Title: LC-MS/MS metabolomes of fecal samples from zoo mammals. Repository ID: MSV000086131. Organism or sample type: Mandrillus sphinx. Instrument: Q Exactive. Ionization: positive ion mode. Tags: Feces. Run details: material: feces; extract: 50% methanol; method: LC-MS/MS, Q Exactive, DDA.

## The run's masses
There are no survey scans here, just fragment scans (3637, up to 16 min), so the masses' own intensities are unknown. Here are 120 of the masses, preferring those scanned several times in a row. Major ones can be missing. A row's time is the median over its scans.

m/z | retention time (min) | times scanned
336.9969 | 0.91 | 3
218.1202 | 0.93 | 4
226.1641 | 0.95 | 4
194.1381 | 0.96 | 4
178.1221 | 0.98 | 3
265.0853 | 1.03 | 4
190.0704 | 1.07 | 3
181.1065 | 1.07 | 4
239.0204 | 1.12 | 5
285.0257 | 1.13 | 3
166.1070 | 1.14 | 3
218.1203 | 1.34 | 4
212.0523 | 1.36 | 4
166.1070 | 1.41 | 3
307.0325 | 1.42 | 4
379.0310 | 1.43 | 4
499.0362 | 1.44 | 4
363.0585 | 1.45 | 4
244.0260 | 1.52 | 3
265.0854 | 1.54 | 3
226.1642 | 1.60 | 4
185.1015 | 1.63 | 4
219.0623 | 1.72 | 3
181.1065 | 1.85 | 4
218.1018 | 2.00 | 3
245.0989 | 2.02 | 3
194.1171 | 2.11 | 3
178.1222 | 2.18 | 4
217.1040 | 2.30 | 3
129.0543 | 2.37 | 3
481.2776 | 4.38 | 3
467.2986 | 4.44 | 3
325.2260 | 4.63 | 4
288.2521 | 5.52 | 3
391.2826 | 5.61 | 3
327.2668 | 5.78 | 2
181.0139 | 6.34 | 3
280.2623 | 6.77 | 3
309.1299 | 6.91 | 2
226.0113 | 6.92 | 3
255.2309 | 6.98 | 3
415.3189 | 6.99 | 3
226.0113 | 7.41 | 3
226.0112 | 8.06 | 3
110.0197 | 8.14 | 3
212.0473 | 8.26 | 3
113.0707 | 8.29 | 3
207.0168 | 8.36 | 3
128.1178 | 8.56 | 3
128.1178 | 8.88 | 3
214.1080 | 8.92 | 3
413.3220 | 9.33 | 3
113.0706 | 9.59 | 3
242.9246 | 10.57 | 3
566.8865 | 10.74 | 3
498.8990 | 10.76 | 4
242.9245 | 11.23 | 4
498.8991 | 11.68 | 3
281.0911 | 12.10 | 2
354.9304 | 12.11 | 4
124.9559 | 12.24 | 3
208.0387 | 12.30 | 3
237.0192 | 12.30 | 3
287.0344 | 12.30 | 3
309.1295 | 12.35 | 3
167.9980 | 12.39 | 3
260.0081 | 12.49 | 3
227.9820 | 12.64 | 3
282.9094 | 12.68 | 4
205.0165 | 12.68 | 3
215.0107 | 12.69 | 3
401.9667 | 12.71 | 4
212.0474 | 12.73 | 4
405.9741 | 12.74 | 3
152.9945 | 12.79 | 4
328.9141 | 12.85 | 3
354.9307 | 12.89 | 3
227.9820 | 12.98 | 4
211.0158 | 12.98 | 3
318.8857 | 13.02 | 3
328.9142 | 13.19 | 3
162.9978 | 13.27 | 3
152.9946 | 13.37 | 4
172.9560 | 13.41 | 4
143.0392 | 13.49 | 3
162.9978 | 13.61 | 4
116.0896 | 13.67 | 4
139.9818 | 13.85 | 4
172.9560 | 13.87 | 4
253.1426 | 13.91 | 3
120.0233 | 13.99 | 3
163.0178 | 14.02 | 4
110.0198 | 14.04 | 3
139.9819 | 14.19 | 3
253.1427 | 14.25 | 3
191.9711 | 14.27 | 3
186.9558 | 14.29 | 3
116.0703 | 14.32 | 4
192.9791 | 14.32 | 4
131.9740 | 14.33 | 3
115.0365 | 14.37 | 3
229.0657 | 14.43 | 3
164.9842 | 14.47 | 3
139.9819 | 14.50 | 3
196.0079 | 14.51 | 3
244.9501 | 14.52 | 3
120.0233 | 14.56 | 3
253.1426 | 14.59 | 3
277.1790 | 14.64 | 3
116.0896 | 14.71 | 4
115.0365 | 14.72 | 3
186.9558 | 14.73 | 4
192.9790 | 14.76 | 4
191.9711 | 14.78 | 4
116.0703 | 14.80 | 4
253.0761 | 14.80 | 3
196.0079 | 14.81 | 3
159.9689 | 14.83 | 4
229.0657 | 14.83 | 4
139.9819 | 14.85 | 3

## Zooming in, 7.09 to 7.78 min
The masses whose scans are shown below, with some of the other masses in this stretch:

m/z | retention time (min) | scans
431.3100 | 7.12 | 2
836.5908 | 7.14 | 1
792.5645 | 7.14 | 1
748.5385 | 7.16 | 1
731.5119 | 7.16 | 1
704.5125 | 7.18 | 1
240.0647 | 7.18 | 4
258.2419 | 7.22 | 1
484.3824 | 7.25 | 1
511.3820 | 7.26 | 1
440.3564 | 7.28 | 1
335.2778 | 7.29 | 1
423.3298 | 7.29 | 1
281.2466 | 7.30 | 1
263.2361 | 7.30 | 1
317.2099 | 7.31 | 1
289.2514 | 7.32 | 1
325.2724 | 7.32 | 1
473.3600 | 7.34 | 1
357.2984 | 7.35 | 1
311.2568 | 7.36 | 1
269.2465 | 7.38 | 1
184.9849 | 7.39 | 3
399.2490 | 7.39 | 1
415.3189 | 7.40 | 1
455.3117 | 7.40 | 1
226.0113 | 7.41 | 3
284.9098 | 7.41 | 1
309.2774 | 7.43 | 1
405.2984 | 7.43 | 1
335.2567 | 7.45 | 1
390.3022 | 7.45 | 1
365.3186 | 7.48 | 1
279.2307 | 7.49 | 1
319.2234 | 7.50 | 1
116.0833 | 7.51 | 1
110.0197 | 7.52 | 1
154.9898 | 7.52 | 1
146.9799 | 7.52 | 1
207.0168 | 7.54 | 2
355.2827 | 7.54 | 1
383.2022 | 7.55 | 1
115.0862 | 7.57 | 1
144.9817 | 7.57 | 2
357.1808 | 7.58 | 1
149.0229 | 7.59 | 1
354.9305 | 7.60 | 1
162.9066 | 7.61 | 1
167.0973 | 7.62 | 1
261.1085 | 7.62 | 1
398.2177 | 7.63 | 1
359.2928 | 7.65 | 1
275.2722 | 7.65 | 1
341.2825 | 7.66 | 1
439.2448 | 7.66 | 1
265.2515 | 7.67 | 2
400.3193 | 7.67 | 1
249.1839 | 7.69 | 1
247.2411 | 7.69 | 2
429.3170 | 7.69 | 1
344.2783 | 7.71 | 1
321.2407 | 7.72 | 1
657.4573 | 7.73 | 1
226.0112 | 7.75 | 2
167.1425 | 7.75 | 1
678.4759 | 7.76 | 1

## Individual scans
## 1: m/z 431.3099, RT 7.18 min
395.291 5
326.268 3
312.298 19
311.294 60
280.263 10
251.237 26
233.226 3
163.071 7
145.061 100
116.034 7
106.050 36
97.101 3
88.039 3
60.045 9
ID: Ion C22H43N2O6+, likely [M+H]+ of C22H42N2O6; structure open. Likely class: Carboxylic acids and derivatives.
Peaks: 60.045 = C2H6NO+; 106.050 = C3H8NO3+; 116.034 = C4H6NO3+; 145.061 = C5H9N2O3+; 163.071 = C5H11N2O4+; 251.237 = C17H31O+; 280.263 = C18H34NO+; 311.294 = C20H39O2+; 395.291 = C22H39N2O4+ (loss of 2 H2O)

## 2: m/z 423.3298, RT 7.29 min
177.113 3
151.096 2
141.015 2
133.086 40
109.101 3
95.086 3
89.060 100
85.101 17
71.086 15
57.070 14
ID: [M+H]+ of C22H46O7; a weak lead is CCCCCCCCCCOCCOCCOCCOCCOCCOCCO or something close to it. Likely class: Organooxygen compounds.
Peaks: 57.070 = C4H9+; 71.086 = C5H11+; 85.101 = C6H13+; 89.060 = C4H9O2+; 133.086 = C6H13O3+

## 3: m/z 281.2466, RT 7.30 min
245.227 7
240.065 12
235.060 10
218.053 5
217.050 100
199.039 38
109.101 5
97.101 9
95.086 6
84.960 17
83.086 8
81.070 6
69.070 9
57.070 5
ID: Composition C18H33O2+; not identified further. Some main peaks are unassigned, so the spectrum may be mixed.

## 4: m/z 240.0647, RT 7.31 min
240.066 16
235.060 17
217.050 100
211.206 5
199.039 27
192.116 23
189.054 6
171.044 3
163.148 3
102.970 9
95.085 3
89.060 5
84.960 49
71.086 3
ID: Likely calcium adduct ion: CaC8H14N3O3+.

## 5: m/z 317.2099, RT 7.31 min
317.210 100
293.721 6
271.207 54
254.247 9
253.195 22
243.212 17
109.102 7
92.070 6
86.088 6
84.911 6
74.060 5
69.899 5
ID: Composition C20H29O3+; not identified further.

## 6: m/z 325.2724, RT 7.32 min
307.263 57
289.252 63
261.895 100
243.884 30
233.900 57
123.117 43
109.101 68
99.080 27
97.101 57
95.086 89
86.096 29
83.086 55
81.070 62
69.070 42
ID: Losses from the precursor: H2O to 307.263, 2 H2O to 289.252. Low-mass fragments fit 123.117 C9H15+, 109.101 C8H13+, 99.080 C6H11O+, 97.101 C7H13+, 95.086 C7H11+, 86.096 C5H12N+, 83.086 C6H11+, 81.070 C6H9+, 69.070 C5H9+.

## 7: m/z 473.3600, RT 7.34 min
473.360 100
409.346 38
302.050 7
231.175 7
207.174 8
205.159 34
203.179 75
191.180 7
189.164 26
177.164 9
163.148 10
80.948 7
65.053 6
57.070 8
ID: [M+H]+ of C30H48O4; a weak lead is Maslinic acid, CC1(C)CCC2(C(=O)O)CCC3(C)C(=CCC4C5(C)CC(O)C(O)C(C)(C)C5CCC43C)C2C1 or something close to it.
Peaks: 57.070 = C4H9+; 163.148 = C12H19+; 177.164 = C13H21+; 189.164 = C14H21+; 191.180 = C14H23+; 203.179 = C15H23+; 205.159 = C14H21O+; 207.174 = C14H23O+; 409.346 = C29H45O+ (loss of CH2O2 + H2O); 473.360 = C30H49O4+ precursor

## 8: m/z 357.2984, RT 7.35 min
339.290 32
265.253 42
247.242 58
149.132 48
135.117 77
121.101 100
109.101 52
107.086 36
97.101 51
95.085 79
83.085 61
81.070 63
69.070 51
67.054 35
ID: A weak lead: MG 18:1, C21H40O4, [M+H]+.
Peaks: 67.054 = C5H7+; 69.070 = C5H9+; 81.070 = C6H9+; 83.085 = C6H11+; 95.085 = C7H11+; 97.101 = C7H13+; 107.086 = C8H11+; 109.101 = C8H13+; 121.101 = C9H13+; 135.117 = C10H15+; 149.132 = C11H17+; 247.242 = C18H31+; 265.253 = C18H33O+ (loss of C3H8O3); 339.290 = C21H39O3+ (loss of H2O)

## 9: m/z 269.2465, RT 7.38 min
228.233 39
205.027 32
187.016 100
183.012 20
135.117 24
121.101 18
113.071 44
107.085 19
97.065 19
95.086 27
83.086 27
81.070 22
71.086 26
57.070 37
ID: Tentative composition C17H33O2+.
Peaks: 57.070 = C4H9+; 71.086 = C5H11+; 81.070 = C6H9+; 83.086 = C6H11+; 95.086 = C7H11+; 97.065 = C6H9O+; 107.085 = C8H11+; 121.101 = C9H13+; 135.117 = C10H15+

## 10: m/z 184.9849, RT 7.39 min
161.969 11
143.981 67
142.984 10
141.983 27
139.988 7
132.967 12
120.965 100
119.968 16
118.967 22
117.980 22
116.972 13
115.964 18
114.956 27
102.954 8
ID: Reads as inorganic or metal-containing ion.

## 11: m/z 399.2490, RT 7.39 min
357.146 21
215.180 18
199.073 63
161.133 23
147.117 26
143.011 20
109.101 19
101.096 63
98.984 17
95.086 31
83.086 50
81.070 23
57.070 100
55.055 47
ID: Tentatively Tri(butoxyethyl)phosphate, CCCCOCCOP(=O)(OCCOCCCC)OCCOCCCC (C18H39O7P, [M+H]+).
Peaks: 55.055 = C4H7+; 57.070 = C4H9+; 81.070 = C6H9+; 83.086 = C6H11+; 95.086 = C7H11+; 98.984 = H4O4P+; 101.096 = C6H13O+; 109.101 = C8H13+; 143.011 = C2H8O5P+; 147.117 = C11H15+; 161.133 = C12H17+; 199.073 = C6H16O5P+; 215.180 = C16H23+
Possible structures for C18H39O7P [M+H]+ (probability): Tri(butoxyethyl)phosphate, CCCCOCCOP(=O)(OCCOCCCC)OCCOCCCC 66%; tris[2-(2-methylpropoxy)ethyl] phosphate, CC(C)COCCOP(=O)(OCCOCC(C)C)OCCOCC(C)C 3%; tris(2-butan-2-yloxyethyl) phosphate, CCC(C)OCCOP(=O)(OCCOC(C)CC)OCCOC(C)CC 3%; none of these 28%

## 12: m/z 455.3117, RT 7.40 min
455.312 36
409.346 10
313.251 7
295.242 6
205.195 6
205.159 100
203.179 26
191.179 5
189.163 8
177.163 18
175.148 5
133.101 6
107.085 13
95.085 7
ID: Tentative composition C27H44NaO4+. This ion alone may not settle the call.
Peaks: 95.085 = C7H11+; 107.085 = C8H11+; 133.101 = C10H13+; 175.148 = C13H19+; 177.163 = C13H21+; 189.163 = C14H21+; 191.179 = C14H23+; 203.179 = C15H23+; 205.159 = C14H21O+; 205.195 = C15H25+; 295.242 = C22H31+; 313.251 = C20H34NaO+; 455.312 = C27H44NaO4+ precursor

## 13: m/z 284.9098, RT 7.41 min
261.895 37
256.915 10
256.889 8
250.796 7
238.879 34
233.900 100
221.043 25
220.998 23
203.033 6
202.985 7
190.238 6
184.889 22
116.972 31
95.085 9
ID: Reads as inorganic or metal-containing ion.

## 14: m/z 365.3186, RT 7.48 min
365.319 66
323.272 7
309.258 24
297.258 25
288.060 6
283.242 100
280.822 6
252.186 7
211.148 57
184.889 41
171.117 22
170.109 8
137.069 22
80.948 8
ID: Tentative composition C27H41+. This scan alone may not settle the call.
Peaks: 171.117 = C13H15+; 211.148 = C16H19+; 283.242 = C21H31+ (loss of C6H10); 297.258 = C22H33+ (loss of C5H8); 309.258 = C23H33+ (loss of C4H8); 365.319 = C27H41+ precursor

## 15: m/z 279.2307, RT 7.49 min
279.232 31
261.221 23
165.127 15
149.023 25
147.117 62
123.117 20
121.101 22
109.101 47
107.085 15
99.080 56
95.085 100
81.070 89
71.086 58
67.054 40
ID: Composition C18H31O2+; not identified further. Likely class: Fatty Acyls.
Peaks: 67.054 = C5H7+; 71.086 = C5H11+; 81.070 = C6H9+; 95.085 = C7H11+; 99.080 = C6H11O+; 107.085 = C8H11+; 109.101 = C8H13+; 121.101 = C9H13+; 123.117 = C9H15+; 147.117 = C11H15+; 165.127 = C11H17O+; 261.221 = C18H29O+ (loss of H2O); 279.232 = C18H31O2+ precursor

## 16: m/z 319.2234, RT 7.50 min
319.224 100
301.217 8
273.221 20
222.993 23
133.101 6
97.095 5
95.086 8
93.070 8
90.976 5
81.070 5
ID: Low-mass fragments fit 95.086 C7H11+, 93.070 C7H9+, 81.070 C6H9+.

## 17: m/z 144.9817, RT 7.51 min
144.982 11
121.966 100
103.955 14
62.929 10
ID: Reads as inorganic or metal-containing ion.

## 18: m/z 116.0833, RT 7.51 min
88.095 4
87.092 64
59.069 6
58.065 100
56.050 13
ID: Low-mass fragments fit 58.065 C3H8N+, 56.050 C3H6N+.

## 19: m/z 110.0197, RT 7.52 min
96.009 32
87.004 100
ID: Reads as inorganic or metal-containing ion. This scan alone may not settle the call.

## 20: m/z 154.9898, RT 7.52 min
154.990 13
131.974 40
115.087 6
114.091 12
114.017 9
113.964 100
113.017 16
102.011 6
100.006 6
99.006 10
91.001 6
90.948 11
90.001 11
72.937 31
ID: Likely iron adduct ion: FeC4H7N2O+.

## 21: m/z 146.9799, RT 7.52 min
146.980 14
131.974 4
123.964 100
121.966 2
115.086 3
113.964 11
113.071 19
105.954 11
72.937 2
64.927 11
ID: Reads as inorganic or metal-containing ion.

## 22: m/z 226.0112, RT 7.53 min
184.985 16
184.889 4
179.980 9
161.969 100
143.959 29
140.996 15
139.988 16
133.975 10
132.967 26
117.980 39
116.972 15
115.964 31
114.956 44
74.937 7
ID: Reads as inorganic or metal-containing ion.

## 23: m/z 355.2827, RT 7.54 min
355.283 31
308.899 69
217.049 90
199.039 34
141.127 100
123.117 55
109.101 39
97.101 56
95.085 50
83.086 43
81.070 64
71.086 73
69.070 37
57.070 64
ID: Tentative composition C21H39O4+.
Peaks: 57.070 = C4H9+; 69.070 = C5H9+; 71.086 = C5H11+; 81.070 = C6H9+; 83.086 = C6H11+; 95.085 = C7H11+; 97.101 = C7H13+; 109.101 = C8H13+; 123.117 = C9H15+; 141.127 = C9H17O+; 355.283 = C21H39O4+ precursor

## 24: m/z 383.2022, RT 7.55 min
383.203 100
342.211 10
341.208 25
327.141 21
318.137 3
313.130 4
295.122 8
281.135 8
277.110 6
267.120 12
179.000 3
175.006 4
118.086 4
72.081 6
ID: Composition C18H32NaO7+; not identified further.

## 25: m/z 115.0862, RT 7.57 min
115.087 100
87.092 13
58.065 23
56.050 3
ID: Ion C5H11N2O+, likely [M+H]+ of C5H10N2O; structure open.
Peaks: 56.050 = C3H6N+ (loss of C2H5NO); 58.065 = C3H8N+ (loss of C2H3NO); 87.092 = C4H11N2+ (loss of CO); 115.087 = C5H11N2O+ precursor
Possible structures for C5H10N2O [M+H]+ (probability): 1,3-Dimethyl-2-imidazolidinone, CN1CCN(C)C1=O 34%; 1-methylpiperazin-2-one, CN1CCNCC1=O 7%; none of these 59%

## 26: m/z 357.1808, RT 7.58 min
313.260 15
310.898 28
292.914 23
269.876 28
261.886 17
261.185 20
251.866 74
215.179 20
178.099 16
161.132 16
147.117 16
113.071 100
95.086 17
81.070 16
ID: Tentative composition C20H30KO3+. This ion alone may not settle the call.

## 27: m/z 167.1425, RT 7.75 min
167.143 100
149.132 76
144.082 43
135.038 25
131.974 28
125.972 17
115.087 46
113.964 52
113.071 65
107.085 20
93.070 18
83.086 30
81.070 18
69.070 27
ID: Composition C11H19O+; not identified further.

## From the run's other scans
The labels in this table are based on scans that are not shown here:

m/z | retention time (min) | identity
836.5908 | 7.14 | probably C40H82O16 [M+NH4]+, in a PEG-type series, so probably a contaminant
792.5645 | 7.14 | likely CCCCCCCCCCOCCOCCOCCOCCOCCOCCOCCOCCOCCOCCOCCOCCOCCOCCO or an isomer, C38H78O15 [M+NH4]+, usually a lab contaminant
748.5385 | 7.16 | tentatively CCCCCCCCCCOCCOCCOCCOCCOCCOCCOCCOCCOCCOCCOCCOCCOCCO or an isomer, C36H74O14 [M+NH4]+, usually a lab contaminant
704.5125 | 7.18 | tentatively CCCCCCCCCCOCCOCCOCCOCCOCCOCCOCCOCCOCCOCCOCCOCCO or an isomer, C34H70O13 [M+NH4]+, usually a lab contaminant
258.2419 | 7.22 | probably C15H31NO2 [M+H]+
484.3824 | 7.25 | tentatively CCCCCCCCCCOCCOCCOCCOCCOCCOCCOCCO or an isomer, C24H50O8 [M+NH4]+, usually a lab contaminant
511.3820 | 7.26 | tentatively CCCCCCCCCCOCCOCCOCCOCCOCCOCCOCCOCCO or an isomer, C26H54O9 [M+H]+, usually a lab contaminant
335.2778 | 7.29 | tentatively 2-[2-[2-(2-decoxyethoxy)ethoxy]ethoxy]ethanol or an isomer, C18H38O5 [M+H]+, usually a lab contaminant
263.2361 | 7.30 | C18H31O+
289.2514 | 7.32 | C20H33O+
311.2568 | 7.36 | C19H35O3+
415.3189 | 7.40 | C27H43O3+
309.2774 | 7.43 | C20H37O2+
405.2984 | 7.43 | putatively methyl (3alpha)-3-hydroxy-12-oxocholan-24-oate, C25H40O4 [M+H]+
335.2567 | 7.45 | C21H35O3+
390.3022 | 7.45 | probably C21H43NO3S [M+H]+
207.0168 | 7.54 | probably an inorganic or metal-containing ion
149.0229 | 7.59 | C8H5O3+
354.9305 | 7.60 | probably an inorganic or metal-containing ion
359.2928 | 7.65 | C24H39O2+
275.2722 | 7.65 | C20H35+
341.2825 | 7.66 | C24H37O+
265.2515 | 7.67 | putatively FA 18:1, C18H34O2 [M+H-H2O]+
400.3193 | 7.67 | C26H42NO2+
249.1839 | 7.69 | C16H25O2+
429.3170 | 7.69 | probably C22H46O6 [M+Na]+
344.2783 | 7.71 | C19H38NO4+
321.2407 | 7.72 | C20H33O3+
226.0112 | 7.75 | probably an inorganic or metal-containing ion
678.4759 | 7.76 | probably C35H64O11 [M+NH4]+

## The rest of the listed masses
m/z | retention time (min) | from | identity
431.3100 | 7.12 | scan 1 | probably C22H42N2O6 [M+H]+
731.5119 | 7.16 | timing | probably [M+H]+ of the molecule that gives 748.5385 (C36H74O14), usually a lab contaminant
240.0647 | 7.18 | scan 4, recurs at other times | probably a calcium adduct ion (perhaps background, or a peak's tail)
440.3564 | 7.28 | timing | probably [M+NH4]+ of the molecule that gives 423.3298 (tentatively CCCCCCCCCCOCCOCCOCCOCCOCCOCCO or an isomer), usually a lab contaminant
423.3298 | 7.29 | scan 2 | tentatively CCCCCCCCCCOCCOCCOCCOCCOCCOCCO or an isomer, C22H46O7 [M+H]+, usually a lab contaminant
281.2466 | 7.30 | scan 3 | probably C18H33O2+ (the spectrum may be mixed)
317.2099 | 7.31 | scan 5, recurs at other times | probably C20H29O3+ (perhaps background, or a peak's tail)
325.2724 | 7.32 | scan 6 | unknown
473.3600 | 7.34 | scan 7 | tentatively Maslinic acid or an isomer, C30H48O4 [M+H]+
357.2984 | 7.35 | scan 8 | tentatively MG 18:1, C21H40O4 [M+H]+
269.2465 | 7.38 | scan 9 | tentatively C17H33O2+
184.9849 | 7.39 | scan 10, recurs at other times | probably an inorganic or metal-containing ion (perhaps background, or a peak's tail)
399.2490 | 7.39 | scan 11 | tentatively Tri(butoxyethyl)phosphate, C18H39O7P [M+H]+, usually a lab contaminant
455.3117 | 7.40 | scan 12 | tentatively C27H44NaO4+
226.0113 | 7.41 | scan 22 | probably an inorganic or metal-containing ion
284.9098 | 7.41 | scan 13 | probably an inorganic or metal-containing ion
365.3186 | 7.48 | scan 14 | tentatively C27H41+
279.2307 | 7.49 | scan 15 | C18H31O2+
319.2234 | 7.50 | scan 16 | unknown
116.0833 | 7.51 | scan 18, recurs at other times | unknown (perhaps background, or a peak's tail)
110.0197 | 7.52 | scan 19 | probably an inorganic or metal-containing ion
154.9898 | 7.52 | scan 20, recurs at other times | probably an iron adduct ion (perhaps background, or a peak's tail)
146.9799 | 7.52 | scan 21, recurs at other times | probably an inorganic or metal-containing ion (perhaps background, or a peak's tail)
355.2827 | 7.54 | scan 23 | tentatively C21H39O4+
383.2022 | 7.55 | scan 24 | probably C18H32NaO7+
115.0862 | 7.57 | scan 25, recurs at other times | probably C5H10N2O [M+H]+ (perhaps background, or a peak's tail)
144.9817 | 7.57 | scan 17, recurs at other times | probably an inorganic or metal-containing ion (perhaps background, or a peak's tail)
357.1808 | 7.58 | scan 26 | tentatively C20H30KO3+
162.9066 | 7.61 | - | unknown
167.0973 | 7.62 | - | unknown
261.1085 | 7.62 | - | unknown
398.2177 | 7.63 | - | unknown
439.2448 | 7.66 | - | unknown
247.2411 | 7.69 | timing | probably [M+H-2H2O]+ of the molecule that gives 265.2515 (putatively FA 18:1)
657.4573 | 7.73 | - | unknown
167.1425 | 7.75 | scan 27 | probably C11H19O+

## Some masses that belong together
- At 7.16 min, 2 masses probably come from one molecule, tentatively CCCCCCCCCCOCCOCCOCCOCCOCCOCCOCCOCCOCCOCCOCCOCCOCCO or an isomer (C36H74O14), usually a lab contaminant: 748.5385 [M+NH4]+ and 731.5119 [M+H]+.
- At 7.29 min, 2 masses probably come from one molecule, tentatively CCCCCCCCCCOCCOCCOCCOCCOCCOCCO or an isomer (C22H46O7), usually a lab contaminant: 423.3298 [M+H]+ and 440.3564 [M+NH4]+.
- At 7.67 min, 2 masses probably come from one molecule, putatively FA 18:1 (C18H34O2): 265.2515 [M+H-H2O]+ and 247.2411 [M+H-2H2O]+.